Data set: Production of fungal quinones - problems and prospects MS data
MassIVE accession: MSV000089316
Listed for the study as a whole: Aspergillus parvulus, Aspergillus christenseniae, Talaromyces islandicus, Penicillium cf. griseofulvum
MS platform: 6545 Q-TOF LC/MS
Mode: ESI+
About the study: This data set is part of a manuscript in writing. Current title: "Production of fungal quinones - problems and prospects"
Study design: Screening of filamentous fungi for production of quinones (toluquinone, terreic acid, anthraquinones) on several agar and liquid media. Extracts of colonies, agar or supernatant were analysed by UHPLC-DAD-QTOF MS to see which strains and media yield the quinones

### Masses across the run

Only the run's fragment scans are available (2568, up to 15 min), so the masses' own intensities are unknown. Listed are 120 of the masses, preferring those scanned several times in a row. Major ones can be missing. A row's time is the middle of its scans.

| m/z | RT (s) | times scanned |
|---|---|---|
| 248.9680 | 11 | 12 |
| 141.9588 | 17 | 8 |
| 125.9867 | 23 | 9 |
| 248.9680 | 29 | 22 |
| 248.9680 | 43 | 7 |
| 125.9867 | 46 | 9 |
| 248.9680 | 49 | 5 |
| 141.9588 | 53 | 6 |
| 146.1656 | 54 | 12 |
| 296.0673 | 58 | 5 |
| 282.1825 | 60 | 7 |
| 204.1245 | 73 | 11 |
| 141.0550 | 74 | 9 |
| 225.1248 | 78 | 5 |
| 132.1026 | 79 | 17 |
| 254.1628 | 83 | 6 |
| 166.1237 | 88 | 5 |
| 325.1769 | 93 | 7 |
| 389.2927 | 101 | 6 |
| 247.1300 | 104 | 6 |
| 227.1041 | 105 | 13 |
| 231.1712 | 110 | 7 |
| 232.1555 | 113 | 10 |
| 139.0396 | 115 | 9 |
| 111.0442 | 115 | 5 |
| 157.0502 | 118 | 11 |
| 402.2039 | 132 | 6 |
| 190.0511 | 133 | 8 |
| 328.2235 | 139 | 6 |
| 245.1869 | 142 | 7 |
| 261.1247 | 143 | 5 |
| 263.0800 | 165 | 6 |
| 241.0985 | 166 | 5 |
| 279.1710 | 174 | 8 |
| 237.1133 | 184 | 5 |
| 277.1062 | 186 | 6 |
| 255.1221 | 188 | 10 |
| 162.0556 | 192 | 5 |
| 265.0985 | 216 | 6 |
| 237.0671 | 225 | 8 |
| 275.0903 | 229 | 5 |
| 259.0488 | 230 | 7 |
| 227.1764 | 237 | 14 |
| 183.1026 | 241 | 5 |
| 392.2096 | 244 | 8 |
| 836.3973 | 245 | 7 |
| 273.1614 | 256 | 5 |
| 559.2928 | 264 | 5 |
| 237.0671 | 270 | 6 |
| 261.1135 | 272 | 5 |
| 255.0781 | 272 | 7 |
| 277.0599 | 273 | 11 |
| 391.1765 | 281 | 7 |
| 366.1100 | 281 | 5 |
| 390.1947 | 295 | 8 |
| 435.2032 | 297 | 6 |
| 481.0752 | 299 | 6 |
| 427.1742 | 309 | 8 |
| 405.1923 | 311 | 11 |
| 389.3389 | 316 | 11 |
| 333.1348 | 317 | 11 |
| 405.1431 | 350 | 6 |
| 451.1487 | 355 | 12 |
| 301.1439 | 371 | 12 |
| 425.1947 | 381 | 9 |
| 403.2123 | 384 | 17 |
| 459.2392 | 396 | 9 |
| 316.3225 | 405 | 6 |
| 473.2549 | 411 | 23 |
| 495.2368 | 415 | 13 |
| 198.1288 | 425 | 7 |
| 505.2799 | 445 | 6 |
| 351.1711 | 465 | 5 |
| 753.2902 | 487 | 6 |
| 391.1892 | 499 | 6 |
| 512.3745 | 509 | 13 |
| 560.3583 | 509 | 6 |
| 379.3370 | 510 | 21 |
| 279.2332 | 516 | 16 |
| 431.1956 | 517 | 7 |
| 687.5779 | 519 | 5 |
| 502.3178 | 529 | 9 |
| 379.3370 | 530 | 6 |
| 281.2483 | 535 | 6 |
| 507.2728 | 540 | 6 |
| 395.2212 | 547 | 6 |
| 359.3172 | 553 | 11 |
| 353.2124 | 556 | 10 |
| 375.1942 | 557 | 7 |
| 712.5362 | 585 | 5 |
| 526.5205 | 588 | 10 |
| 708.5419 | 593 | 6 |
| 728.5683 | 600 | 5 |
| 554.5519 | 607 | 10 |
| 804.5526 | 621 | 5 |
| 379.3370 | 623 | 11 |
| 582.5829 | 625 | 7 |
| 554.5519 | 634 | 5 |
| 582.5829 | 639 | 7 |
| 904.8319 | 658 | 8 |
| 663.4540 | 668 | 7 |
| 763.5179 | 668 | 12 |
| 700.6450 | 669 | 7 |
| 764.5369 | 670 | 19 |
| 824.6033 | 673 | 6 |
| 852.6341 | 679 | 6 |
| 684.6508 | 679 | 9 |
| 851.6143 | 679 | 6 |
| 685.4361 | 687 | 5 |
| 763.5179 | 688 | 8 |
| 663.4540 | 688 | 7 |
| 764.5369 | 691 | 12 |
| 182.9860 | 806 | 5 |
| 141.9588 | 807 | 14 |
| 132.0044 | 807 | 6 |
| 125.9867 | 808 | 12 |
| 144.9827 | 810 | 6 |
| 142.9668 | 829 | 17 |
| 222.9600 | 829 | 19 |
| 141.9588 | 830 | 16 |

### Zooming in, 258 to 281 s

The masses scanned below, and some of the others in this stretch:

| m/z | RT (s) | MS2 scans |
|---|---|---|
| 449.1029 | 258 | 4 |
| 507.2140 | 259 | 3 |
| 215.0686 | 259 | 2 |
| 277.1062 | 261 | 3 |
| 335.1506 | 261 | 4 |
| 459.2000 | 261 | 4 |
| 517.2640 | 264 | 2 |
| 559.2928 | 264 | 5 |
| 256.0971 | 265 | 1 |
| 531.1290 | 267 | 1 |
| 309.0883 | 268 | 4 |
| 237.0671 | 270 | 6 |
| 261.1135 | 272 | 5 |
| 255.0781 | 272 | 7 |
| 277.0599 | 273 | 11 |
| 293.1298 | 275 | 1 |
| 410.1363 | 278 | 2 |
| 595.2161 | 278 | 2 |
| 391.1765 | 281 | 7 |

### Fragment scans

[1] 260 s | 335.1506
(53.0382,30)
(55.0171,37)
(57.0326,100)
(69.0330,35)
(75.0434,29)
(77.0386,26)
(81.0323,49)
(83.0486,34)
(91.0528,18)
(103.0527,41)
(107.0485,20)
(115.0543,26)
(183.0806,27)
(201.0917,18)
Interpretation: C18H23O6+; most likely C18H22O6 as [M+H]+. No structure assigned.
Fragment ions: 53.0382: C4H5+; 55.0171: C3H3O+; 57.0326: C3H5O+; 69.0330: C4H5O+; 75.0434: C3H7O2+; 77.0386: C6H5+; 81.0323: C5H5O+; 83.0486: C5H7O+; 91.0528: C7H7+; 103.0527: C8H7+; 107.0485: C7H7O+; 115.0543: C9H7+; 183.0806: C13H11O+; 201.0917: C13H13O2+

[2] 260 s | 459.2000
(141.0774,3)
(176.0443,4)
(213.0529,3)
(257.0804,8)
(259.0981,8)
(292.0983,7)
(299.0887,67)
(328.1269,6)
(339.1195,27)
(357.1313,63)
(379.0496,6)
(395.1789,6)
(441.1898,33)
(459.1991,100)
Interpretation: Ion formula probably C23H32NaO8+.
Fragment ions: 257.0804: C15H13O4+; 299.0887: C15H16NaO5+; 395.1789: C22H28NaO5+ loss of CH2O2 + H2O; 441.1898: C23H30NaO7+ loss of H2O; 459.1991: C23H32NaO8+ precursor

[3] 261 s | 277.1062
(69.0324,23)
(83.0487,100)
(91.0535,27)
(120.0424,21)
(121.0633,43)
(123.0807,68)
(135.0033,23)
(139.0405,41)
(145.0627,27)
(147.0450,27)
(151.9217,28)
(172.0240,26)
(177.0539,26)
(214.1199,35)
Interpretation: Ion formula probably C13H18NaO5+.
Fragment ions: 69.0324: C4H5O+; 83.0487: C5H7O+; 91.0535: C7H7+; 121.0633: C8H9O+; 123.0807: C8H11O+; 145.0627: C8H10NaO+; 177.0539: C10H9O3+

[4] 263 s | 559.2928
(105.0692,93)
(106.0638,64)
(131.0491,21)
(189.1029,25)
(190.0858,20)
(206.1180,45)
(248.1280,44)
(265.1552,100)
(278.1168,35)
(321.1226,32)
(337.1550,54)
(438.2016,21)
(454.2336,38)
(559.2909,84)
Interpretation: C32H39N4O5+; most likely C32H38N4O5 as [M+H]+. No structure assigned.
Structure candidates for C32H38N4O5 [M+H]+, most likely first: CC(C)C(NC(=O)CC(NC(=O)CC(NC(=O)CC(N)c1ccccc1)c1ccccc1)c1ccccc1)C(=O)O (in silico), p=20%; not listed, p=80%
Fragment ions: 105.0692: C8H9+; 106.0638: C7H8N+; 131.0491: C9H7O+; 189.1029: C11H13N2O+; 190.0858: C11H12NO2+; 206.1180: C12H16NO2+; 248.1280: C14H18NO3+; 265.1552: C14H21N2O3+; 278.1168: C18H16NO2+; 321.1226: C19H17N2O3+; 337.1550: C20H21N2O3+; 559.2909: C32H39N4O5+ precursor

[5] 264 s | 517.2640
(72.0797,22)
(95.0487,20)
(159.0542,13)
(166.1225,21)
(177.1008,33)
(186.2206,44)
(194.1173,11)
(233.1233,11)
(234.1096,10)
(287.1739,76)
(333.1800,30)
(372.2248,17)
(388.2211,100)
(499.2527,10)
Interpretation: Ion formula probably C24H38N4NaO7+.
Fragment ions: 72.0797: C4H10N+; 95.0487: C6H7O+; 159.0542: C9H7N2O+; 166.1225: C10H16NO+; 177.1008: C10H13N2O+; 186.2206: C12H28N+; 194.1173: C11H16NO2+; 233.1233: C8H17N4O4+; 234.1096: C11H17NNaO3+; 499.2527: C24H36N4NaO6+ loss of H2O

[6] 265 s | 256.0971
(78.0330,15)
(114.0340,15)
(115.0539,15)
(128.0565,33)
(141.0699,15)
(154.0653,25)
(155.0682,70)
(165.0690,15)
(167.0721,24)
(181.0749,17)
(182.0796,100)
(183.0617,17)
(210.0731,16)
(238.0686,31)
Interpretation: Ion formula C15H14NO3+; adduct and structure open. A better scan would help confirm this.

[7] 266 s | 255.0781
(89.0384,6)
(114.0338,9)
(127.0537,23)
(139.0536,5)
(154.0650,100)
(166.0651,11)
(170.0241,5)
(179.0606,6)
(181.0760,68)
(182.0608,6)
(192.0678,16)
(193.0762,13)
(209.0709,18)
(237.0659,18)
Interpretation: C14H11N2O3+; most likely C14H10N2O3 as [M+H]+. No structure assigned.
Structure candidates for C14H10N2O3 [M+H]+, most likely first: 4-oxo-7-pyrrol-1-yl-1H-quinoline-3-carboxylic acid, O=C(O)c1c[nH]c2cc(-n3cccc3)ccc2c1=O, p=16%; 4-oxo-2-(1H-pyrrol-2-yl)-3H-quinoline-3-carboxylic acid, O=C(O)C1C(=O)c2ccccc2N=C1c1ccc[nH]1, p=13%; 1-oxo-4-(1H-pyrrol-2-yl)-2H-isoquinoline-3-carboxylic acid, O=C(O)c1[nH]c(=O)c2ccccc2c1-c1ccc[nH]1, p=5%; 2-oxo-7-pyrrol-1-yl-1H-quinoline-3-carboxylic acid, O=C(O)c1cc2ccc(-n3cccc3)cc2[nH]c1=O, p=4%; O=C1Nc2ccccc2C1=Cc1cc(C(=O)O)c[nH]1, p=3%; not listed, p=59%
Fragment ions: 89.0384: C7H5+; 127.0537: C10H7+; 139.0536: C11H7+; 154.0650: C11H8N+; 166.0651: C12H8N+ loss of C2H3NO3; 179.0606: C12H7N2+ loss of C2H4O3; 181.0760: C12H9N2+ loss of C2H2O3; 182.0608: C12H8NO+ loss of C2H3NO2; 192.0678: C13H8N2+•; 193.0762: C13H9N2+ loss of CH2O3; 209.0709: C13H9N2O+ loss of CH2O2; 237.0659: C14H9N2O2+ loss of H2O

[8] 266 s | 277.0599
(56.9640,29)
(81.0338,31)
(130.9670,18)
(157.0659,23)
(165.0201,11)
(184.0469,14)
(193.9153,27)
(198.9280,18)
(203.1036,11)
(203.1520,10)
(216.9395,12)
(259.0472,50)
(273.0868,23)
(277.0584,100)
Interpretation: Appears at about the same time as scan 7, and the two masses fit one molecule, C14H10N2O3, as [M+H]+ there and [M+Na]+ here. The ion is then C14H10N2NaO3+.

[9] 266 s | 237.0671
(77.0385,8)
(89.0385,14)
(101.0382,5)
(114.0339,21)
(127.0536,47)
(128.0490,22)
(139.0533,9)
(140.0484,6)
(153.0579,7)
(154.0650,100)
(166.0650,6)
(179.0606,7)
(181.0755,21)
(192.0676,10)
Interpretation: Comes out with scan 7, and together they fit one molecule, C14H10N2O3, as [M+H]+ there and [M+H-H2O]+ here. So this ion is probably C14H9N2O2+.
Fragment ions: 77.0385: C6H5+; 89.0385: C7H5+; 101.0382: C8H5+; 127.0536: C10H7+; 128.0490: C9H6N+; 139.0533: C11H7+ loss of C3H2N2O2; 140.0484: C10H6N+ loss of C4H3NO2; 154.0650: C11H8N+ loss of C3HNO2; 166.0650: C12H8N+ loss of C2HNO2; 179.0606: C12H7N2+ loss of C2H2O2; 181.0755: C12H9N2+ loss of C2O2; 192.0676: C13H8N2+•

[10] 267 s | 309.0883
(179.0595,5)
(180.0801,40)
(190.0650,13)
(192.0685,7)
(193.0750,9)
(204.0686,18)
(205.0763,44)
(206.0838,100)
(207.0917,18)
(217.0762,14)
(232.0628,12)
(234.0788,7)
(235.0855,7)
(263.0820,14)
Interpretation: C17H13N2O4+; most likely C17H12N2O4 as [M+H]+. No structure assigned.
Structure candidates for C17H12N2O4 [M+H]+, most likely first: Flazin, O=C(O)c1cc2c([nH]c3ccccc32)c(-c2ccc(CO)o2)n1, p=47%; O=C1c2ccncc2-c2[nH]c(=O)c3cc(CO)c(CO)cc3c21, p=8%; O=C1c2ncccc2-c2[nH]c(=O)c3cc(CO)c(CO)cc3c21, p=7%; O=C1c2cnccc2-c2[nH]c(=O)c3cc(CO)c(CO)cc3c21, p=6%; Cc1c(C(=O)O)cc2n(c1=O)C(O)c1cc3ccccc3nc1-2 (in silico), p=3%; not listed, p=29%
Fragment ions: 179.0595: C12H7N2+; 180.0801: C13H10N+; 190.0650: C14H8N+; 193.0750: C13H9N2+; 204.0686: C14H8N2+•; 205.0763: C14H9N2+; 206.0838: C14H10N2+•; 207.0917: C14H11N2+; 217.0762: C15H9N2+ loss of C2H4O4; 232.0628: C15H8N2O+•; 235.0855: C15H11N2O+ loss of C2H2O3; 263.0820: C16H11N2O2+ loss of CH2O2

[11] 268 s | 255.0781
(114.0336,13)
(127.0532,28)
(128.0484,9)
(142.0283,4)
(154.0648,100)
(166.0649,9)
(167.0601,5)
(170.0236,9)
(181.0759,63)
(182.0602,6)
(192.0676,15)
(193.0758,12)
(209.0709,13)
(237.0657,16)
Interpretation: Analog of methyl 1-oxo-4-(1H-pyrrol-2-yl)-2H-isoquinoline-3-carboxylate (COC(=O)c1[nH]c(=O)c2ccccc2c1-c1ccc[nH]1); mass difference -14.0157, -CH2. That gives C14H10N2O3 ([M+H]+). Most simply one CH2 fewer (demethylated form or lower homolog), position undetermined.
Fragment ions: 127.0532: C10H7+; 128.0484: C9H6N+; 154.0648: C11H8N+; 166.0649: C12H8N+ loss of C2H3NO3; 167.0601: C11H7N2+ loss of C3H4O3; 181.0759: C12H9N2+ loss of C2H2O3; 192.0676: C13H8N2+•; 193.0758: C13H9N2+ loss of CH2O3; 209.0709: C13H9N2O+ loss of CH2O2; 237.0657: C14H9N2O2+ loss of H2O

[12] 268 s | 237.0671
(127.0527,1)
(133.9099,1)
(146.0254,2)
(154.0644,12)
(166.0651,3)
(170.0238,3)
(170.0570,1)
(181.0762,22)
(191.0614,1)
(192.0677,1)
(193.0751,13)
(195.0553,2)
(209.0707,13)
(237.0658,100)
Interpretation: Elutes with scan 7, and together they fit one molecule, C14H10N2O3, as [M+H]+ there and [M+H-H2O]+ here. That would make the ion C14H9N2O2+.
Fragment ions: 127.0527: C10H7+; 154.0644: C11H8N+ loss of C3HNO2; 166.0651: C12H8N+ loss of C2HNO2; 181.0762: C12H9N2+ loss of C2O2; 193.0751: C13H9N2+ loss of CO2; 195.0553: C12H7N2O+ loss of C2H2O; 209.0707: C13H9N2O+ loss of CO; 237.0658: C14H9N2O2+ precursor

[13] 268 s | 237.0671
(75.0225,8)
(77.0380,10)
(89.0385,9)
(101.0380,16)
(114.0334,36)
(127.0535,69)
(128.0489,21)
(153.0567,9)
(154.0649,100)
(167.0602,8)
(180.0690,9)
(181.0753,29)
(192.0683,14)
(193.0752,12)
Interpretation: Elutes with scan 7, and the two masses fit one molecule, C14H10N2O3, as [M+H]+ there and [M+H-H2O]+ here. So this ion is probably C14H9N2O2+.
Fragment ions: 77.0380: C6H5+; 89.0385: C7H5+; 101.0380: C8H5+; 127.0535: C10H7+; 128.0489: C9H6N+; 154.0649: C11H8N+ loss of C3HNO2; 167.0602: C11H7N2+ loss of C3H2O2; 181.0753: C12H9N2+ loss of C2O2; 192.0683: C13H8N2+•; 193.0752: C13H9N2+ loss of CO2

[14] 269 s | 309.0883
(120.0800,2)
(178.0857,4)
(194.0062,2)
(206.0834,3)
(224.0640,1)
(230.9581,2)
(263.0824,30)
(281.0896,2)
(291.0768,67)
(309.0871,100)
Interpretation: Tentatively Flazin, O=C(O)c1cc2c([nH]c3ccccc32)c(-c2ccc(CO)o2)n1 (C17H12N2O4, [M+H]+).
Structure candidates for C17H12N2O4 [M+H]+, most likely first: Flazin, O=C(O)c1cc2c([nH]c3ccccc32)c(-c2ccc(CO)o2)n1, p=68%; Chaetominedione, O=c1[nH]c(=O)c(-c2ccc(CO)o2)c2[nH]c3ccccc3cc1-2, p=6%; O=C(O)c1ccc2c(=O)n3c(c(O)c2n1)-c1ccccc1CC3, p=3%; O=C1c2ncccc2-c2[nH]c(=O)c3cc(CO)c(CO)cc3c21, p=3%; not listed, p=20%
Fragment ions: 263.0824: C16H11N2O2+ loss of CH2O2; 291.0768: C17H11N2O3+ loss of H2O; 309.0871: C17H13N2O4+ precursor

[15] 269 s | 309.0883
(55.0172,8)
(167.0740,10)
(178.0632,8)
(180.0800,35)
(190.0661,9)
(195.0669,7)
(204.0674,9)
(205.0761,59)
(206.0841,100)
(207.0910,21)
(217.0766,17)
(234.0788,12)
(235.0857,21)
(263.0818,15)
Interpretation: C17H13N2O4+; most likely C17H12N2O4 as [M+H]+. No structure assigned.
Structure candidates for C17H12N2O4 [M+H]+, most likely first: Flazin, O=C(O)c1cc2c([nH]c3ccccc32)c(-c2ccc(CO)o2)n1, p=47%; O=C1c2ccncc2-c2[nH]c(=O)c3cc(CO)c(CO)cc3c21, p=8%; O=C1c2ncccc2-c2[nH]c(=O)c3cc(CO)c(CO)cc3c21, p=7%; O=C1c2cnccc2-c2[nH]c(=O)c3cc(CO)c(CO)cc3c21, p=6%; Cc1c(C(=O)O)cc2n(c1=O)C(O)c1cc3ccccc3nc1-2 (in silico), p=3%; not listed, p=29%
Fragment ions: 55.0172: C3H3O+; 178.0632: C13H8N+; 180.0800: C13H10N+; 205.0761: C14H9N2+; 206.0841: C14H10N2+•; 207.0910: C14H11N2+; 217.0766: C15H9N2+ loss of C2H4O4; 234.0788: C15H10N2O+•; 235.0857: C15H11N2O+ loss of C2H2O3; 263.0818: C16H11N2O2+ loss of CH2O2

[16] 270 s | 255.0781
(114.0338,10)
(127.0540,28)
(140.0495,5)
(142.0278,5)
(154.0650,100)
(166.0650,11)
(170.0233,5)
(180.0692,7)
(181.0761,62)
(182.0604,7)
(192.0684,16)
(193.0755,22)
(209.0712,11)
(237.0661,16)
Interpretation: Ion formula C14H11N2O3+; adduct and structure open.
Fragment ions: 127.0540: C10H7+; 140.0495: C10H6N+; 154.0650: C11H8N+; 166.0650: C12H8N+ loss of C2H3NO3; 181.0761: C12H9N2+ loss of C2H2O3; 182.0604: C12H8NO+ loss of C2H3NO2; 192.0684: C13H8N2+•; 193.0755: C13H9N2+ loss of CH2O3; 209.0712: C13H9N2O+ loss of CH2O2; 237.0661: C14H9N2O2+ loss of H2O

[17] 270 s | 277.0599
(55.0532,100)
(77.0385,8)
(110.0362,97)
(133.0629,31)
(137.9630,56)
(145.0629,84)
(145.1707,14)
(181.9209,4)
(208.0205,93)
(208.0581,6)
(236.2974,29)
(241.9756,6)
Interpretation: Comes out with scan 7, and the two masses fit one molecule, C14H10N2O3, as [M+H]+ there and [M+Na]+ here. The ion is then C14H10N2NaO3+.

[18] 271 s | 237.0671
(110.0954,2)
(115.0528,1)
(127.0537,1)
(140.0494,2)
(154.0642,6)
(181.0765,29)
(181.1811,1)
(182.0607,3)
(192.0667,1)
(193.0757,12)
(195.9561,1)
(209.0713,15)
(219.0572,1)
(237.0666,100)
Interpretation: Comes out with scan 7, and the two masses fit one molecule, C14H10N2O3, as [M+H]+ there and [M+H-H2O]+ here. The ion is then C14H9N2O2+.
Fragment ions: 127.0537: C10H7+; 140.0494: C10H6N+ loss of C4H3NO2; 154.0642: C11H8N+ loss of C3HNO2; 181.0765: C12H9N2+ loss of C2O2; 182.0607: C12H8NO+ loss of C2HNO; 193.0757: C13H9N2+ loss of CO2; 209.0713: C13H9N2O+ loss of CO; 237.0666: C14H9N2O2+ precursor

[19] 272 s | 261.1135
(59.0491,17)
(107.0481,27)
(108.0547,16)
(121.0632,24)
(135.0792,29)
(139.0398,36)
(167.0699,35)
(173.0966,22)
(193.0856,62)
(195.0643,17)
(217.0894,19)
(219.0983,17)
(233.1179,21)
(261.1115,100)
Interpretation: Tentatively Citreopyrone D, COc1cc(=O)oc(C=CC=CC=CC(C)=O)c1C (C15H16O4, [M+H]+).
Structure candidates for C15H16O4 [M+H]+, most likely first: Citreopyrone D, COc1cc(=O)oc(C=CC=CC=CC(C)=O)c1C, p=67%; not listed, p=33%
Fragment ions: 59.0491: C3H7O+; 107.0481: C7H7O+; 121.0632: C8H9O+; 135.0792: C9H11O+; 167.0699: C9H11O3+ loss of C6H6O; 173.0966: C12H13O+ loss of C3H4O3; 193.0856: C11H13O3+ loss of C4H4O; 195.0643: C10H11O4+ loss of C5H6; 233.1179: C14H17O3+ loss of CO; 261.1115: C15H17O4+ precursor

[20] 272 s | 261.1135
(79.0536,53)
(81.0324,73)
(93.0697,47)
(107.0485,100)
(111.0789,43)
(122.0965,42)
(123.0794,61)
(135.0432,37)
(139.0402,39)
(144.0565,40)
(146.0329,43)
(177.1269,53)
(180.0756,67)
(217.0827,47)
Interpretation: Small ions: 122.0965 C8H12N+, 93.0697 C7H9+, 79.0536 C6H7+. No confident formula. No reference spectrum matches.

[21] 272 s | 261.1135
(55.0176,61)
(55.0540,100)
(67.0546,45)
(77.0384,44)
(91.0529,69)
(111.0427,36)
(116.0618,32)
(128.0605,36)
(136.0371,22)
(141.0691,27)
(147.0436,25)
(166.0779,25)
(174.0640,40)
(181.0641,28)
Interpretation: Ion formula C15H17O4+; adduct and structure open.
Fragment ions: 55.0176: C3H3O+; 55.0540: C4H7+; 67.0546: C5H7+; 77.0384: C6H5+; 91.0529: C7H7+; 111.0427: C6H7O2+; 116.0618: C9H8+•; 128.0605: C10H8+•; 141.0691: C11H9+; 147.0436: C9H7O2+; 166.0779: C13H10+•; 181.0641: C13H9O+

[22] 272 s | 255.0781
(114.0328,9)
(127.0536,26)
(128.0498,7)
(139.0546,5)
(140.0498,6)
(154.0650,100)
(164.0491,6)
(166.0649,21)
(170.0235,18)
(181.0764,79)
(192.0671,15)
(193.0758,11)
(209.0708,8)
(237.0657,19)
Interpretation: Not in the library, but it fragments like methyl 1-oxo-4-(1H-pyrrol-2-yl)-2H-isoquinoline-3-carboxylate (COC(=O)c1[nH]c(=O)c2ccccc2c1-c1ccc[nH]1) offset by -14.0157 = -CH2. So [M+H]+ of C14H10N2O3. Reads as one CH2 fewer (demethylated form or lower homolog).
Fragment ions: 127.0536: C10H7+; 128.0498: C9H6N+; 139.0546: C11H7+; 140.0498: C10H6N+; 154.0650: C11H8N+; 166.0649: C12H8N+ loss of C2H3NO3; 181.0764: C12H9N2+ loss of C2H2O3; 192.0671: C13H8N2+•; 193.0758: C13H9N2+ loss of CH2O3; 209.0708: C13H9N2O+ loss of CH2O2; 237.0657: C14H9N2O2+ loss of H2O

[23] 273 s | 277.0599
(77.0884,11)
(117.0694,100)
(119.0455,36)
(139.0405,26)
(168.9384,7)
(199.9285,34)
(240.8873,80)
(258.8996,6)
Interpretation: Appears at about the same time as scan 7, and together they fit one molecule, C14H10N2O3, as [M+H]+ there and [M+Na]+ here. The ion is then C14H10N2NaO3+.

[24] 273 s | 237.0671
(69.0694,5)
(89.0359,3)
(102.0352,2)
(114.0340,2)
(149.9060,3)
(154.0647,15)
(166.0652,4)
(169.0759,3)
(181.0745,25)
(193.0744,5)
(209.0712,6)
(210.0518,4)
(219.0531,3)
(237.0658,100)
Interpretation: Appears at about the same time as scan 7, and together they fit one molecule, C14H10N2O3, as [M+H]+ there and [M+H-H2O]+ here. That would make the ion C14H9N2O2+.
Fragment ions: 154.0647: C11H8N+ loss of C3HNO2; 166.0652: C12H8N+ loss of C2HNO2; 181.0745: C12H9N2+ loss of C2O2; 193.0744: C13H9N2+ loss of CO2; 209.0712: C13H9N2O+ loss of CO; 237.0658: C14H9N2O2+ precursor

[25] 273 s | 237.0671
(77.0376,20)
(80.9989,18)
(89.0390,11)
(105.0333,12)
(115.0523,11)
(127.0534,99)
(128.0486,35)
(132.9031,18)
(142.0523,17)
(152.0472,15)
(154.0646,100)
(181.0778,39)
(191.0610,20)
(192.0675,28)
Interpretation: Elutes with scan 7, and together they fit one molecule, C14H10N2O3, as [M+H]+ there and [M+H-H2O]+ here. That would make the ion C14H9N2O2+.
Structure candidates for C14H8N2O2 [M+H]+, most likely first: indazolo[2,3-a][3,1]benzoxazin-5-one, O=c1oc2c3ccccc3nn2c2ccccc12, p=19%; Quinolactacide, O=C1c2c([nH]c3ccccc3c2=O)-c2cccn21, p=15%; not listed, p=66%
Fragment ions: 77.0376: C6H5+; 89.0390: C7H5+; 105.0333: C7H5O+; 127.0534: C10H7+; 128.0486: C9H6N+; 142.0523: C9H6N2+•; 154.0646: C11H8N+ loss of C3HNO2; 191.0610: C13H7N2+ loss of CH2O2; 192.0675: C13H8N2+•

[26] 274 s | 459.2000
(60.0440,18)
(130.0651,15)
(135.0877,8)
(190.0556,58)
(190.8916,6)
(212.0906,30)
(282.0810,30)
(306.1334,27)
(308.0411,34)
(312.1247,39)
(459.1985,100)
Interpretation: Ion formula probably C23H32NaO8+. This ion alone may not settle the call. Much of the strong signal is not assigned to this ion.

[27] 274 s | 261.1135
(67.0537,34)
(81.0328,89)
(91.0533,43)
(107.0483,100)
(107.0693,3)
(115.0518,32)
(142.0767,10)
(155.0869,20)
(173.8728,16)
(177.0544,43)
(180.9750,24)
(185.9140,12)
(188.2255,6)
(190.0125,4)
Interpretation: Ion formula probably C15H17O4+.
Fragment ions: 67.0537: C5H7+; 81.0328: C5H5O+; 91.0533: C7H7+; 107.0483: C7H7O+; 142.0767: C11H10+•; 177.0544: C10H9O3+ loss of C5H8O

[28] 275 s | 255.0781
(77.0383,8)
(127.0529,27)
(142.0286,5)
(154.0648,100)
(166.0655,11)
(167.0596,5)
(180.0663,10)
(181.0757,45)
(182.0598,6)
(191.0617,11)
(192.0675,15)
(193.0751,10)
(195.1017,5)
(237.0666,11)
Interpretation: C14H11N2O3+; most likely C14H10N2O3 as [M+H]+. No structure assigned.
Structure candidates for C14H10N2O3 [M+H]+, most likely first: 4-oxo-7-pyrrol-1-yl-1H-quinoline-3-carboxylic acid, O=C(O)c1c[nH]c2cc(-n3cccc3)ccc2c1=O, p=16%; 4-oxo-2-(1H-pyrrol-2-yl)-3H-quinoline-3-carboxylic acid, O=C(O)C1C(=O)c2ccccc2N=C1c1ccc[nH]1, p=13%; 1-oxo-4-(1H-pyrrol-2-yl)-2H-isoquinoline-3-carboxylic acid, O=C(O)c1[nH]c(=O)c2ccccc2c1-c1ccc[nH]1, p=5%; 2-oxo-7-pyrrol-1-yl-1H-quinoline-3-carboxylic acid, O=C(O)c1cc2ccc(-n3cccc3)cc2[nH]c1=O, p=4%; O=C1Nc2ccccc2C1=Cc1cc(C(=O)O)c[nH]1, p=3%; not listed, p=59%
Fragment ions: 77.0383: C6H5+; 127.0529: C10H7+; 154.0648: C11H8N+; 166.0655: C12H8N+ loss of C2H3NO3; 167.0596: C11H7N2+ loss of C3H4O3; 181.0757: C12H9N2+ loss of C2H2O3; 182.0598: C12H8NO+ loss of C2H3NO2; 192.0675: C13H8N2+•; 193.0751: C13H9N2+ loss of CH2O3; 237.0666: C14H9N2O2+ loss of H2O

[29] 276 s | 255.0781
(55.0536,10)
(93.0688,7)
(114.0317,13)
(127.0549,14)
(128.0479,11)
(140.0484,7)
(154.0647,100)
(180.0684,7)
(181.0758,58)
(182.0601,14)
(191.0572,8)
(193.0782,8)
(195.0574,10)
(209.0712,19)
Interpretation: C14H11N2O3+; most likely C14H10N2O3 as [M+H]+. No structure assigned.
Structure candidates for C14H10N2O3 [M+H]+, most likely first: 4-oxo-7-pyrrol-1-yl-1H-quinoline-3-carboxylic acid, O=C(O)c1c[nH]c2cc(-n3cccc3)ccc2c1=O, p=16%; 4-oxo-2-(1H-pyrrol-2-yl)-3H-quinoline-3-carboxylic acid, O=C(O)C1C(=O)c2ccccc2N=C1c1ccc[nH]1, p=13%; 1-oxo-4-(1H-pyrrol-2-yl)-2H-isoquinoline-3-carboxylic acid, O=C(O)c1[nH]c(=O)c2ccccc2c1-c1ccc[nH]1, p=5%; 2-oxo-7-pyrrol-1-yl-1H-quinoline-3-carboxylic acid, O=C(O)c1cc2ccc(-n3cccc3)cc2[nH]c1=O, p=4%; O=C1Nc2ccccc2C1=Cc1cc(C(=O)O)c[nH]1, p=3%; not listed, p=59%
Fragment ions: 127.0549: C10H7+; 128.0479: C9H6N+; 140.0484: C10H6N+; 154.0647: C11H8N+; 181.0758: C12H9N2+ loss of C2H2O3; 182.0601: C12H8NO+ loss of C2H3NO2; 209.0712: C13H9N2O+ loss of CH2O2

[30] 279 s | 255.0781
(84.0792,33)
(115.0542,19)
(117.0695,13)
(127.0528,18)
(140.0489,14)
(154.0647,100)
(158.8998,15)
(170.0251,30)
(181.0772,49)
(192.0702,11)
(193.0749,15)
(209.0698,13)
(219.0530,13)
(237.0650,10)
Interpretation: C14H11N2O3+; most likely C14H10N2O3 as [M+H]+. No structure assigned.
Structure candidates for C14H10N2O3 [M+H]+, most likely first: 1-oxo-4-(1H-pyrrol-2-yl)-2H-isoquinoline-3-carboxylic acid, O=C(O)c1[nH]c(=O)c2ccccc2c1-c1ccc[nH]1, p=45%; Penicinoline, O=C(O)c1c(-c2ccc[nH]2)[nH]c2ccccc2c1=O, p=17%; O=C1Nc2ccccc2C1=Cc1cc(C(=O)O)c[nH]1, p=5%; 4-oxo-7-pyrrol-1-yl-1H-quinoline-3-carboxylic acid, O=C(O)c1c[nH]c2cc(-n3cccc3)ccc2c1=O, p=5%; not listed, p=28%
Fragment ions: 115.0542: C9H7+; 127.0528: C10H7+; 140.0489: C10H6N+; 154.0647: C11H8N+; 193.0749: C13H9N2+ loss of CH2O3; 209.0698: C13H9N2O+ loss of CH2O2; 237.0650: C14H9N2O2+ loss of H2O

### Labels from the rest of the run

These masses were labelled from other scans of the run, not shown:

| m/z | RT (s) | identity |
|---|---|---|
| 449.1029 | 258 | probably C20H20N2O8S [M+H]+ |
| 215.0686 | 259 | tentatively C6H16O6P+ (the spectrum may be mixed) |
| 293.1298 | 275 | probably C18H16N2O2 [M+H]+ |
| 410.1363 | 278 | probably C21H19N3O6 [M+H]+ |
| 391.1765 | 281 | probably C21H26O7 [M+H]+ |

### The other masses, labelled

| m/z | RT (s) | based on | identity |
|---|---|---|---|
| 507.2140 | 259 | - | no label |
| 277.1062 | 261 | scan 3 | tentatively C13H18NaO5+ |
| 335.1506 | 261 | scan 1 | probably C18H22O6 [M+H]+ |
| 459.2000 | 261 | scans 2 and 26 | tentatively C23H32NaO8+ |
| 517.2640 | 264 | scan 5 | tentatively C24H38N4NaO7+ |
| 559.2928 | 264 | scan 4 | probably C32H38N4O5 [M+H]+ |
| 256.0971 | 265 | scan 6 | probably C15H14NO3+ |
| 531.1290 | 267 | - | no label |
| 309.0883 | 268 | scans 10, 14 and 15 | tentatively Flazin, C17H12N2O4 [M+H]+ |
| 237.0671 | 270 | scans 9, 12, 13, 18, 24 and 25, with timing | probably [M+H-H2O]+ of the molecule that gives 255.0781 (C14H10N2O3) |
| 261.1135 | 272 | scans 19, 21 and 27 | tentatively Citreopyrone D, C15H16O4 [M+H]+ |
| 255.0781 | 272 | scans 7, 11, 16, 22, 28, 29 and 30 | probably C14H10N2O3 [M+H]+ |
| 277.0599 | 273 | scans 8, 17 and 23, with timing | probably [M+Na]+ of the molecule that gives 255.0781 (C14H10N2O3) |
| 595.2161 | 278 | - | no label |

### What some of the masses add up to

- At 272 s, 3 masses probably come from one molecule, C14H10N2O3: 255.0781 [M+H]+, 277.0599 [M+Na]+ and 237.0671 [M+H-H2O]+.